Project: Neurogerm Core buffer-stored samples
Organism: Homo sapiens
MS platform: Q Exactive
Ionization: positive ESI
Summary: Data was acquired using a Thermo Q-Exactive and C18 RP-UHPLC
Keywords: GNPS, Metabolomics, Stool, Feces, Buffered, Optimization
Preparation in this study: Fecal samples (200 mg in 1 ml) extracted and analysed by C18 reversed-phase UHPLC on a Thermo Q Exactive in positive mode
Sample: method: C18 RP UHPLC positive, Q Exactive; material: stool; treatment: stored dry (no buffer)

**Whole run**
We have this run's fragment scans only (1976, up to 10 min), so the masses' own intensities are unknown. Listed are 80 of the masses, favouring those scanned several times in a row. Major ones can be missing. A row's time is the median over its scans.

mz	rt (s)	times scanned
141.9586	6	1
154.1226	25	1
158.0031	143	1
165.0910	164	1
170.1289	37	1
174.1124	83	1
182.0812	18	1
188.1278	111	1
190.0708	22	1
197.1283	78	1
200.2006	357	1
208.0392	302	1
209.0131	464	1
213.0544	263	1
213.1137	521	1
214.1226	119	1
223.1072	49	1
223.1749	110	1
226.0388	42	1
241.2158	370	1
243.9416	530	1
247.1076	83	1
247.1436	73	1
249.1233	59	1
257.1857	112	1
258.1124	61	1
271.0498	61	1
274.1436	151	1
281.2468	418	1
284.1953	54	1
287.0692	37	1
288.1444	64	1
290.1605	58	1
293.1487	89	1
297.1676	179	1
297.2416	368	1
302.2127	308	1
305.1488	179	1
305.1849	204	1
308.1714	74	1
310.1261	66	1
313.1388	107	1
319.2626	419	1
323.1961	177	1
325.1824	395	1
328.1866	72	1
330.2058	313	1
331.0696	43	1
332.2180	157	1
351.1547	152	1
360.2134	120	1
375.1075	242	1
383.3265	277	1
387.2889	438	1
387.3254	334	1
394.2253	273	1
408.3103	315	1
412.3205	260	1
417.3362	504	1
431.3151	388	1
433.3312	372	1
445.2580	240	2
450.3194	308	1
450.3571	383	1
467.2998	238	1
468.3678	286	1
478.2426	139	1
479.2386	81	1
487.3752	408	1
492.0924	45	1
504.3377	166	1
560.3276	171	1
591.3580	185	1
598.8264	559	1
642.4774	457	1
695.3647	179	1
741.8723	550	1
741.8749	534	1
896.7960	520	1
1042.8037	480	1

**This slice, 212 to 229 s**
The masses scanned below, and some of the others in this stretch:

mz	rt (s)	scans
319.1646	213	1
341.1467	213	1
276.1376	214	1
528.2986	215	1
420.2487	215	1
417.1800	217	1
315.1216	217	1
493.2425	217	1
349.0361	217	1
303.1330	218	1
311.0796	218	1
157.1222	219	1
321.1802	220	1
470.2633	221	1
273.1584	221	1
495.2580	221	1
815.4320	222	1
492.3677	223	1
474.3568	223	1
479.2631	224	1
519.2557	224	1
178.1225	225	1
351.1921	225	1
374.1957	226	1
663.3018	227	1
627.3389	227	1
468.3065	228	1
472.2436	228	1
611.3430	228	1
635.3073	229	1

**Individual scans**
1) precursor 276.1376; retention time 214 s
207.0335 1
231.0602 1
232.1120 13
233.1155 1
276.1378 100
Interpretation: Ion formula probably C19H18NO+.
Fragment ions: 232.1120 = C17H14N+ (C2H4O lost); 276.1378 = precursor

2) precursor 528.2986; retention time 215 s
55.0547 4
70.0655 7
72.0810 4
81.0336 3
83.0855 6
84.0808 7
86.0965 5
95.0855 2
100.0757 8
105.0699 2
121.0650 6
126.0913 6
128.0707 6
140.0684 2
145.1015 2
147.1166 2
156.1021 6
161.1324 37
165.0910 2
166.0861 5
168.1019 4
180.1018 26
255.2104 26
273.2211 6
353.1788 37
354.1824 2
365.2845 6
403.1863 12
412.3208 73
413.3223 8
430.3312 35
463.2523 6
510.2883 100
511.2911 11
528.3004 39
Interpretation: Likely formula C27H45NO7S ([M+H]+, ion C27H46NO7S+).
Fragment ions: 70.0655 = C4H8N+; 83.0855 = C6H11+; 84.0808 = C5H10N+; 86.0965 = C5H12N+; 100.0757 = C5H10NO+; 121.0650 = C8H9O+; 126.0913 = C7H12NO+; 128.0707 = C6H10NO2+; 156.1021 = C8H14NO2+; 161.1324 = C12H17+; 166.0861 = C9H12NO2+; 168.1019 = C9H14NO2+; 180.1018 = C10H14NO2+; 255.2104 = C19H27+; 273.2211 = C19H29O+; 353.1788 = C19H29O4S+; 365.2845 = C26H37O+; 430.3312 = C27H44NO3+ (H2O4S lost); 463.2523 = C26H39O5S+; 510.2883 = C27H44NO6S+ (H2O lost); 528.3004 = precursor

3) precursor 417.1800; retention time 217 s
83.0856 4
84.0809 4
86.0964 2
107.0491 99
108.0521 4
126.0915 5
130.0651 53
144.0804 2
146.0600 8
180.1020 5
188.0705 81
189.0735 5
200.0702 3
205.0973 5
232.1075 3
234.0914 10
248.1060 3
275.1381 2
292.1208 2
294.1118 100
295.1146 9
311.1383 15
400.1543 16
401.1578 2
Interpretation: Likely formula C25H24N2O4 ([M+H]+, ion C25H25N2O4+).
Fragment ions: 83.0856 = C6H11+; 107.0491 = C7H7O+; 126.0915 = C7H12NO+; 130.0651 = C9H8N+; 146.0600 = C9H8NO+; 180.1020 = C10H14NO2+; 188.0705 = C11H10NO2+; 205.0973 = C11H13N2O2+; 234.0914 = C16H12NO+; 294.1118 = C18H16NO3+; 311.1383 = C18H19N2O3+; 400.1543 = C25H22NO4+ (NH3 lost)

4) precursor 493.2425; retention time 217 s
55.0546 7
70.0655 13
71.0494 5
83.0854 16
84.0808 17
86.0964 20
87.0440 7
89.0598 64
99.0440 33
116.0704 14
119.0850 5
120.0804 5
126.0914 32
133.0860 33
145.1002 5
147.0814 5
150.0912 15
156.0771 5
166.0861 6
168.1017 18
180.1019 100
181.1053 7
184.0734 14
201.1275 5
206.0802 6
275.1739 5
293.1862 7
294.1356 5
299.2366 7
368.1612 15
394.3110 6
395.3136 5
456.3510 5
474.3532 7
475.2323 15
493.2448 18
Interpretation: Precursor loses H2O to 475.2323. By mass alone: 133.0860 C6H13O3+, 126.0914 C7H12NO+, 119.0850 C9H11+, 116.0704 C5H10NO2+, 99.0440 C5H7O2+, 89.0598 C4H9O2+, 87.0440 C4H7O2+, 86.0964 C5H12N+, 84.0808 C5H10N+, 83.0854 C6H11+, 70.0655 C4H8N+, 55.0546 C4H7+. Possible markers: 133.0860 (polyethylene glycol unit), 89.0598 (polyethylene glycol unit), 84.0808 (lysine or pipecolate immonium).

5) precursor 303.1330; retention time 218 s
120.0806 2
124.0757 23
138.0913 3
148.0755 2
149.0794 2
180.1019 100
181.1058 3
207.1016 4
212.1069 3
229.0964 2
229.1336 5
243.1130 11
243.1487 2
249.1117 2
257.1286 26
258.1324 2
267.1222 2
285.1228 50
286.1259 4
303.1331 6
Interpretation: Likely formula C16H18N2O4 ([M+H]+, ion C16H19N2O4+).
Fragment ions: 124.0757 = C7H10NO+; 180.1019 = C10H14NO2+; 207.1016 = C12H15O3+ (C4H4N2O lost); 229.1336 = C14H17N2O+ (C2H2O3 lost); 243.1130 = C14H15N2O2+ (C2H4O2 lost); 257.1286 = C15H17N2O2+ (CH2O2 lost); 285.1228 = C16H17N2O3+ (H2O lost); 303.1331 = precursor
Chance of each structure for C16H18N2O4 [M+H]+: 0.17 C=CC1=C(C)C(=CC2=C(C)C(CCC(=O)O)C(=O)N2)NC1=O; 0.83 not listed

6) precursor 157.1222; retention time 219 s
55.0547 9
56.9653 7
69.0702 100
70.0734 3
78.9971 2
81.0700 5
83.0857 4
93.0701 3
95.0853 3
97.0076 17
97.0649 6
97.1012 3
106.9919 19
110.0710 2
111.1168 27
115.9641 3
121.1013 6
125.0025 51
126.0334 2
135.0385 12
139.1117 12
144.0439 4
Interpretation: Likely formula C9H16O2 ([M+H]+, ion C9H17O2+).
Fragment ions: 55.0547 = C4H7+; 69.0702 = C5H9+ (C4H8O2 lost); 81.0700 = C6H9+ (C3H8O2 lost); 97.0649 = C6H9O+ (C3H8O lost); 111.1168 = C8H15+ (CH2O2 lost); 121.1013 = C9H13+ (2 H2O lost); 139.1117 = C9H15O+ (H2O lost)
Chance of each structure for C9H16O2 [M+H]+: 0.27 Delta-nonalactone, CCCCC1CCCC(=O)O1; 0.14 -Nonanolactone, CCCCCC1CCC(=O)O1; 0.05 3-Methyl-4-octanolide, CCCCC1OC(=O)CC1C; 0.03 4-Hydroxynonenal, CCCCCC(O)C=CC=O; 0.51 not listed

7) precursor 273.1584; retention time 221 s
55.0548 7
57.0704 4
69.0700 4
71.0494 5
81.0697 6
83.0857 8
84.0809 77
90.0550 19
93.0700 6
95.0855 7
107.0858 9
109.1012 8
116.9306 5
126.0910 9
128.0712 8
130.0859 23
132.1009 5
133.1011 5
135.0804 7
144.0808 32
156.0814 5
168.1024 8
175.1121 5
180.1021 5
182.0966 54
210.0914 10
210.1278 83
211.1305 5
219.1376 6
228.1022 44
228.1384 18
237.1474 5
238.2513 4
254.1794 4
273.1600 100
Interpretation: Candidate ion formulas, none certain: C16H21N2O2+ 0.29. Precursor loses CH3NO to 228.1384. By mass alone: 168.1024 C9H14NO2+, 156.0814 C11H10N+, 144.0808 C10H10N+, 135.0804 C9H11O+, 133.1011 C10H13+, 128.0712 C6H10NO2+, 109.1012 C8H13+, 107.0858 C8H11+, 95.0855 C7H11+, 93.0700 C7H9+, 90.0550 C3H8NO2+, 84.0809 C5H10N+, 83.0857 C6H11+, 81.0697 C6H9+, 71.0494 C4H7O+, 69.0700 C5H9+, 57.0704 C4H9+, 55.0548 C4H7+. Possible markers: 84.0809 (lysine or pipecolate immonium).

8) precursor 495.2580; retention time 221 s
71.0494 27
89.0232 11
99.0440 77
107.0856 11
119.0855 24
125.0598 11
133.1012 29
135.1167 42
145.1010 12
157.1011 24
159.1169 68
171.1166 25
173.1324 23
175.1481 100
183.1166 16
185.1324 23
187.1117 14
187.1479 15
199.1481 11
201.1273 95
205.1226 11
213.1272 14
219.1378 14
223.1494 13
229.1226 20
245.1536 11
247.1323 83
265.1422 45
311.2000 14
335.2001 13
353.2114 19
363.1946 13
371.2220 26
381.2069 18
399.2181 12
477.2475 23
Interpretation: Ion formula C26H39O9+; adduct and structure open.
Fragment ions: 71.0494 = C4H7O+; 89.0232 = C3H5O3+; 99.0440 = C5H7O2+; 107.0856 = C8H11+; 119.0855 = C9H11+; 125.0598 = C7H9O2+; 133.1012 = C10H13+; 135.1167 = C10H15+; 145.1010 = C11H13+; 157.1011 = C12H13+; 159.1169 = C12H15+; 171.1166 = C13H15+; 173.1324 = C13H17+; 175.1481 = C13H19+; 183.1166 = C14H15+; 185.1324 = C14H17+; 187.1117 = C13H15O+; 187.1479 = C14H19+; 199.1481 = C15H19+; 201.1273 = C14H17O+; 205.1226 = C13H17O2+; 213.1272 = C15H17O+; 219.1378 = C14H19O2+; 229.1226 = C15H17O2+; 245.1536 = C16H21O2+; 247.1323 = C15H19O3+; 265.1422 = C15H21O4+; 311.2000 = C21H27O2+; 335.2001 = C23H27O2+; 353.2114 = C23H29O3+; 363.1946 = C24H27O3+; 371.2220 = C23H31O4+; 381.2069 = C24H29O4+; 399.2181 = C24H31O5+; 477.2475 = C26H37O8+ (H2O lost)

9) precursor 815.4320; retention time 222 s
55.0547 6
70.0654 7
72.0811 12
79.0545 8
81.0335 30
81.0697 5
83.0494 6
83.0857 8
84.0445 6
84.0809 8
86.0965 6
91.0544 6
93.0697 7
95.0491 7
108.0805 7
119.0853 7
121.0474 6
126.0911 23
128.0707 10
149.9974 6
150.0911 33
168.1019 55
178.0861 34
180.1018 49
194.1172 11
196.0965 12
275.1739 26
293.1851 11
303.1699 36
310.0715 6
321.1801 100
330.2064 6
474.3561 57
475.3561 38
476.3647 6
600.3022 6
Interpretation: By mass alone: 128.0707 C6H10NO2+, 119.0853 C9H11+, 108.0805 C7H10N+, 93.0697 C7H9+, 91.0544 C7H7+, 86.0965 C5H12N+, 84.0809 C5H10N+, 84.0445 C4H6NO+, 83.0857 C6H11+, 83.0494 C5H7O+, 81.0697 C6H9+, 81.0335 C5H5O+, 79.0545 C6H7+, 72.0811 C4H10N+, 70.0654 C4H8N+, 55.0547 C4H7+.

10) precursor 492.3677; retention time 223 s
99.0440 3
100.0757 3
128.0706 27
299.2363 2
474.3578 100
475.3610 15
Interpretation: Likely formula C29H49NO5 ([M+H]+, ion C29H50NO5+).
Fragment ions: 128.0706 = C6H10NO2+; 474.3578 = C29H48NO4+ (H2O lost)

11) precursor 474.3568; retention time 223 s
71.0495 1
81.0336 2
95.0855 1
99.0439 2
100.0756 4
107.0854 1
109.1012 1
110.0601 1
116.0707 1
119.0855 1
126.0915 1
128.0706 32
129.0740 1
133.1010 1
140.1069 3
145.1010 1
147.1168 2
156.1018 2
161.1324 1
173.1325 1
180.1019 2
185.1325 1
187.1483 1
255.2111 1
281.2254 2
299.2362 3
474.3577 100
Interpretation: Appears at about the same time as scan 10, and the two masses fit one molecule, C29H49NO5, as [M+H]+ there and [M+H-H2O]+ here. The ion is then C29H48NO4+.
Fragment ions: 81.0336 = C5H5O+; 99.0439 = C5H7O2+; 100.0756 = C5H10NO+; 128.0706 = C6H10NO2+; 140.1069 = C8H14NO+; 147.1168 = C11H15+; 156.1018 = C8H14NO2+; 161.1324 = C12H17+; 180.1019 = C10H14NO2+; 281.2254 = C21H29+; 299.2362 = C21H31O+; 474.3577 = precursor

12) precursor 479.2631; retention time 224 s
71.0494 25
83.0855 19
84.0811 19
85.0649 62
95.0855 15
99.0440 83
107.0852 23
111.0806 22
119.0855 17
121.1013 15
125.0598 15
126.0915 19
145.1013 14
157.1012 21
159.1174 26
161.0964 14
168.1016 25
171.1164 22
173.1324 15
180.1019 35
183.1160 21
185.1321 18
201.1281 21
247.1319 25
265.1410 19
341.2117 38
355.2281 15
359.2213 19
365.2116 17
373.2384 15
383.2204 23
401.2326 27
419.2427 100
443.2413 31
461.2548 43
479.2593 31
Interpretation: Best formula C26H38O8 as [M+H]+; not identified further.
Fragment ions: 71.0494 = C4H7O+; 83.0855 = C6H11+; 85.0649 = C5H9O+; 95.0855 = C7H11+; 99.0440 = C5H7O2+; 107.0852 = C8H11+; 111.0806 = C7H11O+; 119.0855 = C9H11+; 121.1013 = C9H13+; 125.0598 = C7H9O2+; 145.1013 = C11H13+; 157.1012 = C12H13+; 159.1174 = C12H15+; 161.0964 = C11H13O+; 171.1164 = C13H15+; 173.1324 = C13H17+; 183.1160 = C14H15+; 185.1321 = C14H17+; 201.1281 = C14H17O+; 247.1319 = C15H19O3+; 341.2117 = C22H29O3+; 355.2281 = C23H31O3+; 359.2213 = C22H31O4+; 365.2116 = C24H29O3+; 373.2384 = C23H33O4+; 383.2204 = C24H31O4+; 401.2326 = C24H33O5+ (C2H6O3 lost); 419.2427 = C24H35O6+ (C2H4O2 lost); 443.2413 = C26H35O6+ (2 H2O lost); 461.2548 = C26H37O7+ (H2O lost); 479.2593 = precursor

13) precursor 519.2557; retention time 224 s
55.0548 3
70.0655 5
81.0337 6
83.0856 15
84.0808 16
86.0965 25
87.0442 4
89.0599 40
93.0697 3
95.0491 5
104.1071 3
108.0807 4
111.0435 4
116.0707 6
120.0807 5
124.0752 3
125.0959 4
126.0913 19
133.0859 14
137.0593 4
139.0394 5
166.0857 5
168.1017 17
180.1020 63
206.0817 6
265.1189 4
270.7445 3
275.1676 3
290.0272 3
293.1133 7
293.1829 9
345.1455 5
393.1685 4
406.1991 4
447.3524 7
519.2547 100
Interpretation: By mass alone: 139.0394 C7H7O3+, 133.0859 C6H13O3+, 126.0913 C7H12NO+, 120.0807 C8H10N+, 116.0707 C5H10NO2+, 108.0807 C7H10N+, 95.0491 C6H7O+, 89.0599 C4H9O2+, 87.0442 C4H7O2+, 86.0965 C5H12N+, 84.0808 C5H10N+, 83.0856 C6H11+, 81.0337 C5H5O+, 70.0655 C4H8N+. Possible markers: 133.0859 (polyethylene glycol unit), 89.0599 (polyethylene glycol unit), 86.0965 (leucine or isoleucine immonium).

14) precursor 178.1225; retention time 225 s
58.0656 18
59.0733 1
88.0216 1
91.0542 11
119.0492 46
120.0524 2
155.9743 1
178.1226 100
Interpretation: Ion formula C11H16NO+; adduct and structure open.
Fragment ions: 58.0656 = C3H8N+; 91.0542 = C7H7+ (C4H9NO lost); 119.0492 = C8H7O+ (C3H9N lost); 178.1226 = precursor
Chance of each structure for C11H16NO [M]+: 0.34 (3-formylphenyl)methyl-trimethylazanium, C[N+](C)(C)Cc1cccc(C=O)c1; 0.27 (2-formylphenyl)methyl-trimethylazanium, C[N+](C)(C)Cc1ccccc1C=O; 0.16 trimethyl(phenacyl)azanium, C[N+](C)(C)CC(=O)c1ccccc1; 0.04 (4-formylphenyl)methyl-trimethylazanium, C[N+](C)(C)Cc1ccc(C=O)cc1; 0.19 not listed

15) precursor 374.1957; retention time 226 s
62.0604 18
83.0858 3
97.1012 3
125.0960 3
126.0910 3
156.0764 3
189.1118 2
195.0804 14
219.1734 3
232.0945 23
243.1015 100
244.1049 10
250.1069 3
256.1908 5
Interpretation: Ion formula probably C21H28NO5+.
Fragment ions: 62.0604 = C2H8NO+; 195.0804 = C14H11O+; 243.1015 = C15H15O3+

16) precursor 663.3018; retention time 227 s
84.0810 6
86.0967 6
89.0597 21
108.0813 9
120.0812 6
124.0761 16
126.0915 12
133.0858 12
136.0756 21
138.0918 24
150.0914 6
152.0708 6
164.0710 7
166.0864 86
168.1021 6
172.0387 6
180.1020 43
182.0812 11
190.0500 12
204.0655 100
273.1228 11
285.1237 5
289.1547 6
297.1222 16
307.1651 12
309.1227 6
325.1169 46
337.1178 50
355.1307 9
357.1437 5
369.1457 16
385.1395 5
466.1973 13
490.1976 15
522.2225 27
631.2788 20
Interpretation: Likely formula C35H42N4O9 ([M+H]+, ion C35H43N4O9+).
Fragment ions: 84.0810 = C5H10N+; 86.0967 = C5H12N+; 108.0813 = C7H10N+; 120.0812 = C8H10N+; 124.0761 = C7H10NO+; 126.0915 = C7H12NO+; 136.0756 = C8H10NO+; 138.0918 = C8H12NO+; 150.0914 = C9H12NO+; 152.0708 = C8H10NO2+; 164.0710 = C9H10NO2+; 166.0864 = C9H12NO2+; 168.1021 = C9H14NO2+; 172.0387 = C10H6NO2+; 180.1020 = C10H14NO2+; 182.0812 = C9H12NO3+; 190.0500 = C10H8NO3+; 204.0655 = C11H10NO3+; 273.1228 = C15H17N2O3+; 285.1237 = C16H17N2O3+; 289.1547 = C16H21N2O3+; 297.1222 = C17H17N2O3+; 307.1651 = C16H23N2O4+; 309.1227 = C18H17N2O3+; 325.1169 = C18H17N2O4+; 337.1178 = C19H17N2O4+; 357.1437 = C19H21N2O5+; 369.1457 = C20H21N2O5+; 385.1395 = C20H21N2O6+; 466.1973 = C25H28N3O6+; 490.1976 = C27H28N3O6+; 522.2225 = C28H32N3O7+; 631.2788 = C34H39N4O8+ (CH4O lost)
Chance of each structure for C35H42N4O9 [M+H]+: 0.13 COC(=O)C1C(=O)c2c([nH]c(Cc3[nH]c(C=O)c(C)c3CCO)c2C)C1c1[nH]c(CC2NC(=O)C(CCO)=C2C)c(C)c1CCC(=O)O (in silico); 0.03 CC(=O)CCc1c(C2c3[nH]c(Cc4[nH]c(C=O)c(C)c4CCO)c(C)c3C(=O)C2C(=O)O)[nH]c(CC2NC(=O)C(C(O)CO)=C2C)c1C; 0.84 not listed

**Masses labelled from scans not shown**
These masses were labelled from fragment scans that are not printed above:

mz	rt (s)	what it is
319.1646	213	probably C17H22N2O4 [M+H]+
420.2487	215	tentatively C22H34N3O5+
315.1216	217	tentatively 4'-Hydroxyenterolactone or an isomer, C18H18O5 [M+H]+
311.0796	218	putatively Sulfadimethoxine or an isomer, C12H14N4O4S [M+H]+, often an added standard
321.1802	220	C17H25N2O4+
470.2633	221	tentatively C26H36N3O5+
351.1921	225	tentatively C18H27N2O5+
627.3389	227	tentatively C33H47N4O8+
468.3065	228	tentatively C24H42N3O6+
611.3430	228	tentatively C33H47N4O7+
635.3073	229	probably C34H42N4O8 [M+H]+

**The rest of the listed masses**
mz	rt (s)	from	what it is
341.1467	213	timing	probably [M+Na]+ of the molecule that gives 319.1646 (C17H22N2O4)
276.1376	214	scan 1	tentatively C19H18NO+
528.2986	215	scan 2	probably C27H45NO7S [M+H]+
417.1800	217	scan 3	probably C25H24N2O4 [M+H]+
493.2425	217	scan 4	unknown
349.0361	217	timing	probably [M+K]+ of the molecule that gives 311.0796 (putatively Sulfadimethoxine or an isomer), often an added standard
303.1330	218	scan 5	probably C16H18N2O4 [M+H]+
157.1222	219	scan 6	probably C9H16O2 [M+H]+
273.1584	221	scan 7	unknown
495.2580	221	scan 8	C26H39O9+
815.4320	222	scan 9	unknown
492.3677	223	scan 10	probably C29H49NO5 [M+H]+
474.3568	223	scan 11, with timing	probably [M+H-H2O]+ of the molecule that gives 492.3677 (C29H49NO5)
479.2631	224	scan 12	probably C26H38O8 [M+H]+
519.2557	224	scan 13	unknown
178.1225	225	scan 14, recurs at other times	C11H16NO+ (perhaps background, or a peak's tail)
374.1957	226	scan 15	tentatively C21H28NO5+
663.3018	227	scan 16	probably C35H42N4O9 [M+H]+
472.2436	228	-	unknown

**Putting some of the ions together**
- At 213 s, 2 masses probably come from one molecule, C17H22N2O4: 319.1646 [M+H]+ and 341.1467 [M+Na]+.
- At 218 s, 2 masses probably come from one molecule, putatively Sulfadimethoxine or an isomer (C12H14N4O4S), often an added standard: 311.0796 [M+H]+ and 349.0361 [M+K]+.
- At 223 s, 2 masses probably come from one molecule, C29H49NO5: 492.3677 [M+H]+ and 474.3568 [M+H-H2O]+.